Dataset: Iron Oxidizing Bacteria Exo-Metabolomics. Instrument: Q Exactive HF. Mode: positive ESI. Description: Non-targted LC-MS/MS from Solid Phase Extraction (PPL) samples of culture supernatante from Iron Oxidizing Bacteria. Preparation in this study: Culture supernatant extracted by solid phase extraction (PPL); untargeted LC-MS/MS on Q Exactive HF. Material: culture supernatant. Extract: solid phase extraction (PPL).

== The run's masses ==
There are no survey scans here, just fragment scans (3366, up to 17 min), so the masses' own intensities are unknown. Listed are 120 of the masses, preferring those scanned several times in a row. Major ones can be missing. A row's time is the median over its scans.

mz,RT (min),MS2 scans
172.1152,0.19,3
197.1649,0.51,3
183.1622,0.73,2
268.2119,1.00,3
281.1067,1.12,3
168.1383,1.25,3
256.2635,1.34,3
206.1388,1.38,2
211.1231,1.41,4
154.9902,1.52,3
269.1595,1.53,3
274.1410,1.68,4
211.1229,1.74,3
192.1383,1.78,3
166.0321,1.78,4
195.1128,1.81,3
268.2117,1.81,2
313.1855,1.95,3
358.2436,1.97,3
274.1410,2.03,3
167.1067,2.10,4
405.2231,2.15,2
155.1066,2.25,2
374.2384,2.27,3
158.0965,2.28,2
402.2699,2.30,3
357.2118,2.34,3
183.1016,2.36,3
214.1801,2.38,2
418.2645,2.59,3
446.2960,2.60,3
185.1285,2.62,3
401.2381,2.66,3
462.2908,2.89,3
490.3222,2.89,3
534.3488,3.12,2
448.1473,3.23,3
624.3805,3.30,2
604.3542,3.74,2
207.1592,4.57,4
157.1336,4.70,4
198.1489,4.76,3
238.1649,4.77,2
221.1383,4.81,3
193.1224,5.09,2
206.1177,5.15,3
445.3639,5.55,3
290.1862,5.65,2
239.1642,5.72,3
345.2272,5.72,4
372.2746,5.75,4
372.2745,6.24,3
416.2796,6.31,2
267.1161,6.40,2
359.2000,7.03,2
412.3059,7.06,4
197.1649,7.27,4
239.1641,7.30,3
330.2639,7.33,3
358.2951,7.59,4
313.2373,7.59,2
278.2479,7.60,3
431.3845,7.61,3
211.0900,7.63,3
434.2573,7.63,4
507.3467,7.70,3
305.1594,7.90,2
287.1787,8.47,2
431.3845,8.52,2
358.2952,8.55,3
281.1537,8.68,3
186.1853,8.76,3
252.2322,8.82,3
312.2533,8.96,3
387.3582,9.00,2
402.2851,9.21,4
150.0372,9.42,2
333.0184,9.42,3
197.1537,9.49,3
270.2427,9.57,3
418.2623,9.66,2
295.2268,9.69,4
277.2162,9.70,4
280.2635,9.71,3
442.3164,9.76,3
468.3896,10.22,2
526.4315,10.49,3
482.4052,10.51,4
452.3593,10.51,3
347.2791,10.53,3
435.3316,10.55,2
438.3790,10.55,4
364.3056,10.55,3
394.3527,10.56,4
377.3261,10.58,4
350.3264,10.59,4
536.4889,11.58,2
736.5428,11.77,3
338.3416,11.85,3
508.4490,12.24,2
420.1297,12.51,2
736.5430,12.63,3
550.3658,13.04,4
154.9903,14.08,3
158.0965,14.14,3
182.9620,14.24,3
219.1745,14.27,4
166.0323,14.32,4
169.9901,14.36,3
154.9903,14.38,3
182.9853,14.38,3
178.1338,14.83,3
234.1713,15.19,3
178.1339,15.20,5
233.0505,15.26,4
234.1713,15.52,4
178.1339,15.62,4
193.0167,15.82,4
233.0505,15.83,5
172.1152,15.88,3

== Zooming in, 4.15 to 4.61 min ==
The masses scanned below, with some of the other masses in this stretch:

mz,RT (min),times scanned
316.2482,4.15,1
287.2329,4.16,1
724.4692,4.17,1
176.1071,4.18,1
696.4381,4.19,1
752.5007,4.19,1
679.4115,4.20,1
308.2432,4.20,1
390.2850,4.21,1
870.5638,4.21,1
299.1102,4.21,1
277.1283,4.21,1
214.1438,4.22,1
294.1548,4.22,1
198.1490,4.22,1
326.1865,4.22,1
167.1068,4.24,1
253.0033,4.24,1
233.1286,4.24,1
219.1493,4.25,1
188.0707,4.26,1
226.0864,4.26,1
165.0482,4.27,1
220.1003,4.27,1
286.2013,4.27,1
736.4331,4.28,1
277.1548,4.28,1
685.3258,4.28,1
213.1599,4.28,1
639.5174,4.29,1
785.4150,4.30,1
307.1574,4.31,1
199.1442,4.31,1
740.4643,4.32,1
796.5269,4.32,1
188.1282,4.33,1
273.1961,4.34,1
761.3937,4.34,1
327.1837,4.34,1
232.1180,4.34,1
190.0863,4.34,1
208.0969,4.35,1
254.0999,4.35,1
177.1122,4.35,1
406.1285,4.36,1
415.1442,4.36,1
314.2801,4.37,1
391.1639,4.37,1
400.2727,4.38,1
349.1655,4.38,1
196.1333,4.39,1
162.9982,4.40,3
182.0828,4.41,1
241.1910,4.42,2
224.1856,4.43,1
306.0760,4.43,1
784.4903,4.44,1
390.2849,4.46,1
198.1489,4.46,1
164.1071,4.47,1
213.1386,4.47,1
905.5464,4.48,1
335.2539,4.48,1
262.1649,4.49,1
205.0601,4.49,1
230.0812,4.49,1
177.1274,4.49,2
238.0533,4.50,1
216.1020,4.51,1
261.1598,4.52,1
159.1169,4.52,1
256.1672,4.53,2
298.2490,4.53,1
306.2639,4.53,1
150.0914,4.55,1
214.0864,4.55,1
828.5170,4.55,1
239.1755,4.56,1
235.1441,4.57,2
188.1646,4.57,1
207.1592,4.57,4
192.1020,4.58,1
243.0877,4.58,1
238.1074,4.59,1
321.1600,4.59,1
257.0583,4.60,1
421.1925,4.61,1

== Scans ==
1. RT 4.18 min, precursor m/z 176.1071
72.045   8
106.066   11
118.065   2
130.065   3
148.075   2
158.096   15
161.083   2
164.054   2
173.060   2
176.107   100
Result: Fragment formulas: 158.096 C11H12N+, 148.075 C9H10NO+, 130.065 C9H8N+, 118.065 C8H8N+, 106.066 C7H8N+, 72.045 C3H6NO+. The ion is C11H14NO+. Confidence 1.00.

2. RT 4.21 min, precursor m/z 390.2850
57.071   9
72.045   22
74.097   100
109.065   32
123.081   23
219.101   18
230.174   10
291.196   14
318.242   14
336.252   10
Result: Ion C20H40NO6+, likely [M+H]+ of C20H39NO6; structure open. Confidence 0.93.

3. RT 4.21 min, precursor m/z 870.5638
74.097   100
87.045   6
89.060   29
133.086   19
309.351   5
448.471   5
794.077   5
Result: Fragments with one fitting formula: 133.086 C6H13O3+, 89.060 C4H9O2+, 87.045 C4H7O2+, 74.097 C4H12N+.

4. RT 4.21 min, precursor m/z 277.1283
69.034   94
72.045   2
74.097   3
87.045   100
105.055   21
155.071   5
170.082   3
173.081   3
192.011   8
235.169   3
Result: Assigned ions: 87.045 C4H7O2+, 69.034 C4H5O+. Likely 3R-[3R-(3R-Hydroxybutyryloxy)-butyryloxy)buteric acid, CC(O)CC(=O)OC(C)CC(=O)OC(C)CC(=O)O (C12H20O7, [M+H]+). Confidence 0.75.
Chance of each structure for C12H20O7 [M+H]+: 3R-[3R-(3R-Hydroxybutyryloxy)-butyryloxy)buteric acid, CC(O)CC(=O)OC(C)CC(=O)OC(C)CC(=O)O, p=0.75 | not listed, p=0.25

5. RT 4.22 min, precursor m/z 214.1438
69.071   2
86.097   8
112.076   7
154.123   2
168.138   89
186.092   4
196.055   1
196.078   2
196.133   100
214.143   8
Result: Fragments: 196.133 C11H18NO2+, 168.138 C10H18NO+, 86.097 C5H12N+. The ion is C11H20NO3+. Confidence 1.00.

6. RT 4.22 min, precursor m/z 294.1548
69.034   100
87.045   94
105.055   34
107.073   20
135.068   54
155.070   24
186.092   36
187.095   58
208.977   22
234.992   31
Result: Elutes with scan 4, and together they fit one molecule, C12H20O7, as [M+H]+ there and [M+NH4]+ here. That would make the ion C12H24NO7+.

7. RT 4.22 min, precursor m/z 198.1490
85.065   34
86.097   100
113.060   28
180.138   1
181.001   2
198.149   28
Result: Assigned product ions: 113.060 C6H9O2+, 86.097 C5H12N+, 85.065 C5H9O+. Ion C11H20NO2+, likely [M+H]+ of C11H19NO2; structure open. Confidence 0.72.
Chance of each structure for C11H19NO2 [M+H]+: 1-piperidin-1-ylhexane-1,4-dione, CCC(=O)CCC(=O)N1CCCCC1, p=0.10 | 1-piperidin-1-ylhexane-1,5-dione, CC(=O)CCCC(=O)N1CCCCC1, p=0.09 | CC(=O)CCCC(=O)NC1CCCC1 (in silico), p=0.04 | not listed, p=0.77

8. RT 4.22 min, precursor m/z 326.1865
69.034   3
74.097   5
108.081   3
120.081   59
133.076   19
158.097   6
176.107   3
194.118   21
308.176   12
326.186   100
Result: Ion C19H24N3O2+, likely [M+H]+ of C19H23N3O2; structure open. Confidence 0.95.

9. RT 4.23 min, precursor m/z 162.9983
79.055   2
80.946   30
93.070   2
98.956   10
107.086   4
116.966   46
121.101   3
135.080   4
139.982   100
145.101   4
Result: Reads as inorganic or metal-containing ion. Confidence 0.80.

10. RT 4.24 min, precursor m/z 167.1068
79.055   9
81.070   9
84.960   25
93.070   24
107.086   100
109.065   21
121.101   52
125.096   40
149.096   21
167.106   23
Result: Assigned ions: 149.096 C10H13O+, 125.096 C8H13O+, 121.101 C9H13+, 109.065 C7H9O+, 107.086 C8H11+, 93.070 C7H9+. The ion is C10H15O2+. Confidence 1.00.

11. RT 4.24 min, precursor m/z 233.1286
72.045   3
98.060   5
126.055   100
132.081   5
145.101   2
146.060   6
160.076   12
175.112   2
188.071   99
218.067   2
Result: Fragment formulas: 188.071 C11H10NO2+, 160.076 C10H10NO+, 146.060 C9H8NO+, 126.055 C6H8NO2+. Ion C13H17N2O2+, likely [M+H]+ of C13H16N2O2; structure open. Confidence 0.94.
Chance of each structure for C13H16N2O2 [M+H]+: Cc1ccc(NC(=O)C=CC(=O)N(C)C)cc1 (in silico), p=0.10 | not listed, p=0.90

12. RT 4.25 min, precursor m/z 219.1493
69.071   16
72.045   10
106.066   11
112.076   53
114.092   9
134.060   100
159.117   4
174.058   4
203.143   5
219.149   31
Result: Assigned product ions: 134.060 C8H8NO+, 112.076 C6H10NO+. Ion C13H19N2O+, likely [M+H]+ of C13H18N2O; structure open. Confidence 0.93.
Chance of each structure for C13H18N2O [M+H]+: N-methyl-N-phenylpiperidine-1-carboxamide, CN(C(=O)N1CCCCC1)c1ccccc1, p=0.16 | not listed, p=0.84

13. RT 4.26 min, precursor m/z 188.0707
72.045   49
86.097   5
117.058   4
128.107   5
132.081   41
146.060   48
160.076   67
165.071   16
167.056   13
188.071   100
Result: The ion is C11H10NO2+. Possibly formed in the source. Confidence 1.00.

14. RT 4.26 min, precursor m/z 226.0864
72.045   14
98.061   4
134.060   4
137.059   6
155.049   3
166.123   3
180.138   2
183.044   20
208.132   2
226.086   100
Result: Assigned product ions: 183.044 C12H7O2+, 72.045 C3H6NO+. The ion is C14H12NO2+. Confidence 0.98.

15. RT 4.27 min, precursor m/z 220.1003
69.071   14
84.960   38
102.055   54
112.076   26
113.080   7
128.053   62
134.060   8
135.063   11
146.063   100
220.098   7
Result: Fragment formulas: 146.063 C6H12NOS+, 128.053 C6H10NS+, 112.076 C6H10NO+, 102.055 C4H8NO2+. Ion C9H18NO3S+, likely [M+H]+ of C9H17NO3S; structure open. Confidence 0.78.

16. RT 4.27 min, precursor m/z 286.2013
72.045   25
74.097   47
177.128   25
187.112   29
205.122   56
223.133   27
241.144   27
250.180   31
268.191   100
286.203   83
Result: Fragment formulas: 268.191 C15H26NO3+, 205.122 C13H17O2+. The ion is C15H28NO4+. Confidence 1.00.

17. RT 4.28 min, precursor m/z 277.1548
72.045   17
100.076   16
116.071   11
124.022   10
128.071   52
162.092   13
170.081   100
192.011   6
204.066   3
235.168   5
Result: Fragments: 170.081 C8H12NO3+, 128.071 C6H10NO2+, 100.076 C5H10NO+, 72.045 C3H6NO+. Ion C15H21N2O3+, likely [M+H]+ of C15H20N2O3; structure open. Confidence 0.93.

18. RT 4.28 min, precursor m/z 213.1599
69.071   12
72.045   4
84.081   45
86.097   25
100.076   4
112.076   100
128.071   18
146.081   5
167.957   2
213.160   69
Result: Fragment formulas: 128.071 C6H10NO2+, 112.076 C6H10NO+, 86.097 C5H12N+, 84.081 C5H10N+, 69.071 C5H9+. The ion is C11H21N2O2+. Confidence 1.00.

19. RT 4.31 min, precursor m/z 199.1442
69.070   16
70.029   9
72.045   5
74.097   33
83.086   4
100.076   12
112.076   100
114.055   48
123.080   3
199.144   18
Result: Assigned ions: 114.055 C5H8NO2+, 112.076 C6H10NO+, 100.076 C5H10NO+, 74.097 C4H12N+, 70.029 C3H4NO+, 69.070 C5H9+. Ion C10H19N2O2+, likely [M+H]+ of C10H18N2O2; structure open. Confidence 0.98. Class: Oxazinanes.
Chance of each structure for C10H18N2O2 [M+H]+: morpholin-4-yl(piperidin-1-yl)methanone, O=C(N1CCCCC1)N1CCOCC1, p=0.23 | not listed, p=0.77

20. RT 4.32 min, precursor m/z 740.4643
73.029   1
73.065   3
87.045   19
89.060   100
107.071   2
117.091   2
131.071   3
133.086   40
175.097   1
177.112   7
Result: Assigned product ions: 177.112 C8H17O4+, 133.086 C6H13O3+, 89.060 C4H9O2+, 87.045 C4H7O2+. [M+NH4]+ of C32H66O17; best candidate, uncertain: HO-PEG16-OH, OCCOCCOCCOCCOCCOCCOCCOCCOCCOCCOCCOCCOCCOCCOCCOCCO. Confidence 0.60. Class: Organooxygen compounds.
Chance of each structure for C32H66O17 [M+NH4]+: HO-PEG16-OH, OCCOCCOCCOCCOCCOCCOCCOCCOCCOCCOCCOCCOCCOCCOCCOCCO, p=0.60 | not listed, p=0.40

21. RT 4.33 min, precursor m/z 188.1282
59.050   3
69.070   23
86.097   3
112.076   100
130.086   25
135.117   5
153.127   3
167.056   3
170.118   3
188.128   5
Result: Fragment formulas: 130.086 C6H12NO2+, 112.076 C6H10NO+, 69.070 C5H9+. Ion C9H18NO3+, likely [M+H]+ of C9H17NO3; structure open. Confidence 0.96. Class: Piperidines.

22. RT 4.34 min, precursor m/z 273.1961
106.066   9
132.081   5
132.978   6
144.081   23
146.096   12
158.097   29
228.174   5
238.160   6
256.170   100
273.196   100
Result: The ion is C17H25N2O+. Confidence 0.99.

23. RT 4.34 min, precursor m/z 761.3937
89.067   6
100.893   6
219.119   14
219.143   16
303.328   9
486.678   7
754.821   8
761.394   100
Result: Appears at about the same time as scan 20, and the two masses fit one molecule, C32H66O17, as [M+NH4]+ there and [M+K]+ here. So this ion is probably C32H66KO17+.

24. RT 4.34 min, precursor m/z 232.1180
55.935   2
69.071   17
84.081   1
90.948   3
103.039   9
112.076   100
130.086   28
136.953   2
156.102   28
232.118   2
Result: Assigned ions: 156.102 C8H14NO2+, 130.086 C6H12NO2+, 112.076 C6H10NO+, 69.071 C5H9+. Ion C10H18NO5+, likely [M+H]+ of C10H17NO5; structure open. Confidence 0.98. Class: Piperidines.

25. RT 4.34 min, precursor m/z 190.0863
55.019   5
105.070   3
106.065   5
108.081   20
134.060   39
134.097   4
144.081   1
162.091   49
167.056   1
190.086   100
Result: Fragment formulas: 162.091 C10H12NO+, 134.097 C9H12N+, 134.060 C8H8NO+, 108.081 C7H10N+, 106.065 C7H8N+, 55.019 C3H3O+. The ion is C11H12NO2+. Confidence 1.00. Class: Benzene and substituted derivatives.

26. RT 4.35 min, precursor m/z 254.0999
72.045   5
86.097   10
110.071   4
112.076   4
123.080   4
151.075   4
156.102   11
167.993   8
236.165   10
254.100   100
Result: Appears at about the same time as scan 24, and together they fit one molecule, C10H17NO5, as [M+H]+ there and [M+Na]+ here. That would make the ion C10H17NNaO5+.

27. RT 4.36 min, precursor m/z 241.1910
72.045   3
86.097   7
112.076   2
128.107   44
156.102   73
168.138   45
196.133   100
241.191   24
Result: Ion C13H25N2O2+, likely [M+H]+ of C13H24N2O2; structure open. Confidence 0.79.

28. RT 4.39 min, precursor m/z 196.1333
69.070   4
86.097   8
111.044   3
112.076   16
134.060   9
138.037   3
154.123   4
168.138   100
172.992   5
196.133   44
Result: Assigned product ions: 168.138 C10H18NO+, 112.076 C6H10NO+. The ion is C11H18NO2+. Confidence 1.00.

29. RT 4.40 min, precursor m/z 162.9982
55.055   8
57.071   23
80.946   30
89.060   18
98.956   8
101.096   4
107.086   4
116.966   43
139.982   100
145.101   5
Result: Reads as inorganic or metal-containing ion. Confidence 0.80.

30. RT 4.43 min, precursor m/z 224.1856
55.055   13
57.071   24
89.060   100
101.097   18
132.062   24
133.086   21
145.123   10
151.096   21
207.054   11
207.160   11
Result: Assigned product ions: 151.096 C6H15O4+, 89.060 C4H9O2+, 57.071 C4H9+. Triethylene glycol monobutyl ether, CCCCOCCOCCOCCO or a close isomer (C10H22O4, [M+NH4]+). Confidence 0.90.
Chance of each structure for C10H22O4 [M+NH4]+: Triethylene glycol monobutyl ether, CCCCOCCOCCOCCO, p=0.41 | not listed, p=0.59

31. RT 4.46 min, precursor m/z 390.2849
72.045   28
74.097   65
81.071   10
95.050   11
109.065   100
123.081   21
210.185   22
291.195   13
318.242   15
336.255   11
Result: Peaks explained: 109.065 C7H9O+, 74.097 C4H12N+, 72.045 C3H6NO+. Ion C20H40NO6+, likely [M+H]+ of C20H39NO6; structure open. Confidence 0.95.

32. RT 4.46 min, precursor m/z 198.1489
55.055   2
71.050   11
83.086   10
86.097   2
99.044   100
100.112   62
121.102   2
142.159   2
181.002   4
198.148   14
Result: Assigned product ions: 100.112 C6H14N+, 99.044 C5H7O2+, 83.086 C6H11+, 71.050 C4H7O+. The ion is C11H20NO2+. Confidence 1.00.

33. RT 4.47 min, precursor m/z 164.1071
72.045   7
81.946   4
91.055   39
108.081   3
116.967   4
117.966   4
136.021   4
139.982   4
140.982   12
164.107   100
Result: Peaks explained: 108.081 C7H10N+, 91.055 C7H7+, 72.045 C3H6NO+. Ion C10H14NO+, likely [M+H]+ of C10H13NO; structure open. Confidence 0.94.

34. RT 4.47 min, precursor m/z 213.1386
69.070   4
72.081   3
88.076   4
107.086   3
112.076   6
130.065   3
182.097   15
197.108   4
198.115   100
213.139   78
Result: Ion C14H17N2+, likely [M+H]+ of C14H16N2; structure open. Confidence 0.96.

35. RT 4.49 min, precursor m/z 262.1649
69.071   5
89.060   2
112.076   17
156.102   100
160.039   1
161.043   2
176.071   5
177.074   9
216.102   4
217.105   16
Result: Fragment formulas: 156.102 C8H14NO2+, 112.076 C6H10NO+. Ion C12H24NO5+, likely [M+H]+ of C12H23NO5; structure open. Confidence 0.96.
Chance of each structure for C12H23NO5 [M+H]+: O=C(OCCOCCOCCO)N1CCCCC1 (in silico), p=0.19 | not listed, p=0.81

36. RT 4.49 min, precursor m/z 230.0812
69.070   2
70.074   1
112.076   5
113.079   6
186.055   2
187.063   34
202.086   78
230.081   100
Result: Ion C13H12NO3+, likely [M+H]+ of C13H11NO3; structure open. Confidence 0.85.

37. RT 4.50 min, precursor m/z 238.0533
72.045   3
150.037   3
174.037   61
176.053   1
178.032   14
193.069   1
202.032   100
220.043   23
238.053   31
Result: Assigned product ions: 202.032 C11H8NOS+, 174.037 C10H8NS+. Ion C11H12NO3S+, likely [M+H]+ of C11H11NO3S; structure open. Confidence 0.87.
Chance of each structure for C11H11NO3S [M+H]+: O=C(O)CC(O)Cc1nc2ccccc2s1 (in silico), p=0.17 | not listed, p=0.83

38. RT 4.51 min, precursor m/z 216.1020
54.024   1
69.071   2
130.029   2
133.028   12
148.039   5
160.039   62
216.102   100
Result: Assigned ions: 160.039 C9H6NO2+, 148.039 C8H6NO2+, 133.028 C8H5O2+. The ion is C13H14NO2+. Confidence 0.99. Class: Isoindoles and derivatives.
Chance of each structure: 2-pent-4-enylisoindole-1,3-dione, C=CCCCN1C(=O)c2ccccc2C1=O as [M+H]+, p=0.14 | 2-(piperidine-1-carbonyl)benzoic acid, O=C(O)c1ccccc1C(=O)N1CCCCC1 as [M+H-H2O]+, p=0.12 | 2-(3-methylbut-2-enyl)isoindole-1,3-dione, CC(C)=CCN1C(=O)c2ccccc2C1=O as [M+H]+, p=0.03 | not listed, p=0.71

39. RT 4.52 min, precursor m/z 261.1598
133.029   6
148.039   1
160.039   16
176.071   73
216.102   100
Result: Fragments: 216.102 C13H14NO2+, 176.071 C10H10NO2+. Ion C15H21N2O2+, likely [M+H]+ of C15H20N2O2; structure open. Confidence 0.98. Class: Piperidines.
Chance of each structure for C15H20N2O2 [M+H]+: CN(C)C(=O)c1ccccc1C(=O)N1CCCCC1 (in silico), p=0.22 | not listed, p=0.78

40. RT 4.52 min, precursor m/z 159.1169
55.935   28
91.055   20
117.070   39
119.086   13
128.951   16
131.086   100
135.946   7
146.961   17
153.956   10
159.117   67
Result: Fragments: 131.086 C10H11+, 117.070 C9H9+. The ion is C12H15+. Confidence 1.00.
Chance of each structure for C12H16O [M+H-H2O]+: 4,6-dimethyl-1,2,3,4-tetrahydronaphthalen-1-ol, Cc1ccc2c(c1)C(C)CCC2O, p=0.09 | 1,6-dimethyl-3,4-dihydro-2H-naphthalen-1-ol, Cc1ccc2c(c1)CCCC2(C)O, p=0.09 | 4,5-dimethyl-1,2,3,4-tetrahydronaphthalen-1-ol, Cc1cccc2c1C(C)CCC2O, p=0.05 | 2,2,5-trimethyl-1,3-dihydroinden-1-ol, Cc1ccc2c(c1)CC(C)(C)C2O, p=0.03 | not listed, p=0.74

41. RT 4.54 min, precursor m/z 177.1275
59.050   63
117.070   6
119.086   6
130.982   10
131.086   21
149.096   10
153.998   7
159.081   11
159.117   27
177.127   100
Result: Fragments: 159.117 C12H15+, 149.096 C10H13O+, 131.086 C10H11+, 119.086 C9H11+, 117.070 C9H9+, 59.050 C3H7O+. Ion C12H17O+, likely [M+H]+ of C12H16O; structure open. Confidence 0.81.

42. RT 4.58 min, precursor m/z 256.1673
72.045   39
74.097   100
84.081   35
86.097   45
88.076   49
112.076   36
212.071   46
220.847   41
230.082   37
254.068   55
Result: Fragments with one fitting formula: 112.076 C6H10NO+, 88.076 C4H10NO+, 86.097 C5H12N+, 74.097 C4H12N+, 72.045 C3H6NO+.

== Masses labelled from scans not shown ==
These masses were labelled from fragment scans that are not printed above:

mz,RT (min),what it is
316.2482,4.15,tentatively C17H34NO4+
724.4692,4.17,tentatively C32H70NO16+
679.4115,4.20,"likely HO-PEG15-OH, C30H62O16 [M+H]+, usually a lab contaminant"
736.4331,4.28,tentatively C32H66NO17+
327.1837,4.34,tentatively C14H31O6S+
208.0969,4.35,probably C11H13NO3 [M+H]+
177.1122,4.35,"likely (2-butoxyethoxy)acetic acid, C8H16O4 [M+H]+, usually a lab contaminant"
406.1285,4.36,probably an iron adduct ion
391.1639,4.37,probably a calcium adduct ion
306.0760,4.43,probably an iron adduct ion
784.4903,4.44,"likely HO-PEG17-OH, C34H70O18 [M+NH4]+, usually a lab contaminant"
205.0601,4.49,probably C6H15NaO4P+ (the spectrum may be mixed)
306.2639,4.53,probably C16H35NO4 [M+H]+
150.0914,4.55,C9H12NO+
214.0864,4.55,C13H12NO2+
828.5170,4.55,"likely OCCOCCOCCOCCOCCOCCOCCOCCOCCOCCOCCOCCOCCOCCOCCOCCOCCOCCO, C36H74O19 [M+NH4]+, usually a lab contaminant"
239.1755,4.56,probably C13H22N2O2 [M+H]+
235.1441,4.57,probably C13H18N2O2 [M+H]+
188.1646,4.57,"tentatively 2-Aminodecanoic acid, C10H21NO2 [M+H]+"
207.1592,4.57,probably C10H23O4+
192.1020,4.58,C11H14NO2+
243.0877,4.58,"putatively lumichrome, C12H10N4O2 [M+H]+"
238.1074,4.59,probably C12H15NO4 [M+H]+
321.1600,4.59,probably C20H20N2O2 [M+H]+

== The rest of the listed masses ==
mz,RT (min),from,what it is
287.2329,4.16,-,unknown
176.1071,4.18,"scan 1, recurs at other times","C11H14NO+ (perhaps background, or a peak's tail)"
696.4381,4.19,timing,"probably [M+NH4]+ of the molecule that gives 679.4115 (likely HO-PEG15-OH), usually a lab contaminant"
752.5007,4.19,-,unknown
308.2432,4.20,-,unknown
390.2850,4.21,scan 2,probably C20H39NO6 [M+H]+
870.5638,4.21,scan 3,unknown
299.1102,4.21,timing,probably [M+Na]+ of the molecule that gives 277.1283 (C12H20O7)
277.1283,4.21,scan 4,"likely 3R-[3R-(3R-Hydroxybutyryloxy)-butyryloxy)buteric acid, C12H20O7 [M+H]+"
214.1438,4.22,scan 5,C11H20NO3+
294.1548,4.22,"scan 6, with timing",probably [M+NH4]+ of the molecule that gives 277.1283 (C12H20O7)
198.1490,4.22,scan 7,probably C11H19NO2 [M+H]+
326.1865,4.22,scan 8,probably C19H23N3O2 [M+H]+
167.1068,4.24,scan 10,C10H15O2+
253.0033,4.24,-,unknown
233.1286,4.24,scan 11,probably C13H16N2O2 [M+H]+
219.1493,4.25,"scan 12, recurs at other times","probably C13H18N2O [M+H]+ (perhaps background, or a peak's tail)"
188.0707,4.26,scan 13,C11H10NO2+
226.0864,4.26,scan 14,C14H12NO2+
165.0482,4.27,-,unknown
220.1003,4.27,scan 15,probably C9H17NO3S [M+H]+
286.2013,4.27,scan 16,C15H28NO4+
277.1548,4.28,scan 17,probably C15H20N2O3 [M+H]+
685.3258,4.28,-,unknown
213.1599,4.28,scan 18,C11H21N2O2+
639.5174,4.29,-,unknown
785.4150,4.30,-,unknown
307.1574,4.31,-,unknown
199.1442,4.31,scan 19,probably C10H18N2O2 [M+H]+
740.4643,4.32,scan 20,"tentatively HO-PEG16-OH, C32H66O17 [M+NH4]+, usually a lab contaminant"
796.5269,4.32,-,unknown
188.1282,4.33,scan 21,probably C9H17NO3 [M+H]+
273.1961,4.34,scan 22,C17H25N2O+
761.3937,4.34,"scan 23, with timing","probably [M+K]+ of the molecule that gives 740.4643 (tentatively HO-PEG16-OH), usually a lab contaminant"
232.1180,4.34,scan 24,probably C10H17NO5 [M+H]+
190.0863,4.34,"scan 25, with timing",probably [M+H-H2O]+ of the molecule that gives 208.0969 (C11H13NO3)
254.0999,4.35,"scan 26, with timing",probably [M+Na]+ of the molecule that gives 232.1180 (C10H17NO5)
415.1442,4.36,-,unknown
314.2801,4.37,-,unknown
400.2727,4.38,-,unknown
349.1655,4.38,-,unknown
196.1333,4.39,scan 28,C11H18NO2+
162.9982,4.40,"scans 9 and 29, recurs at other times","probably an inorganic or metal-containing ion (perhaps background, or a peak's tail)"
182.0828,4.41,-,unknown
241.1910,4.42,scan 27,probably C13H24N2O2 [M+H]+
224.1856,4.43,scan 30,"Triethylene glycol monobutyl ether or an isomer, C10H22O4 [M+NH4]+, usually a lab contaminant"
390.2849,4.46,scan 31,probably C20H39NO6 [M+H]+
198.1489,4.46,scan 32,C11H20NO2+
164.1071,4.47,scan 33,probably C10H13NO [M+H]+
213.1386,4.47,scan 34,probably C14H16N2 [M+H]+
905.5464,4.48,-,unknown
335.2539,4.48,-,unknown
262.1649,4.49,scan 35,probably C12H23NO5 [M+H]+
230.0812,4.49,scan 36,probably C13H11NO3 [M+H]+
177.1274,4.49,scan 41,probably C12H16O [M+H]+
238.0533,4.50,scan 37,probably C11H11NO3S [M+H]+
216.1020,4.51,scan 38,C13H14NO2+
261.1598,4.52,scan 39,probably C15H20N2O2 [M+H]+
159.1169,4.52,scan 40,C12H15+
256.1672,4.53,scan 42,unknown
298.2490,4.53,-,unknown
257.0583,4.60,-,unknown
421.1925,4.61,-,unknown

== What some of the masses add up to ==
- At 4.20 min, 2 masses probably come from one molecule, likely HO-PEG15-OH (C30H62O16), usually a lab contaminant: 679.4115 [M+H]+ and 696.4381 [M+NH4]+.
- At 4.21 min, 3 masses probably come from one molecule, likely 3R-[3R-(3R-Hydroxybutyryloxy)-butyryloxy)buteric acid (C12H20O7): 277.1283 [M+H]+, 299.1102 [M+Na]+ and 294.1548 [M+NH4]+.
- At 4.32 min, 2 masses probably come from one molecule, tentatively HO-PEG16-OH (C32H66O17), usually a lab contaminant: 740.4643 [M+NH4]+ and 761.3937 [M+K]+.
- At 4.34 min, 2 masses probably come from one molecule, C10H17NO5: 232.1180 [M+H]+ and 254.0999 [M+Na]+.
- At 4.35 min, 2 masses probably come from one molecule, C11H13NO3: 208.0969 [M+H]+ and 190.0863 [M+H-H2O]+.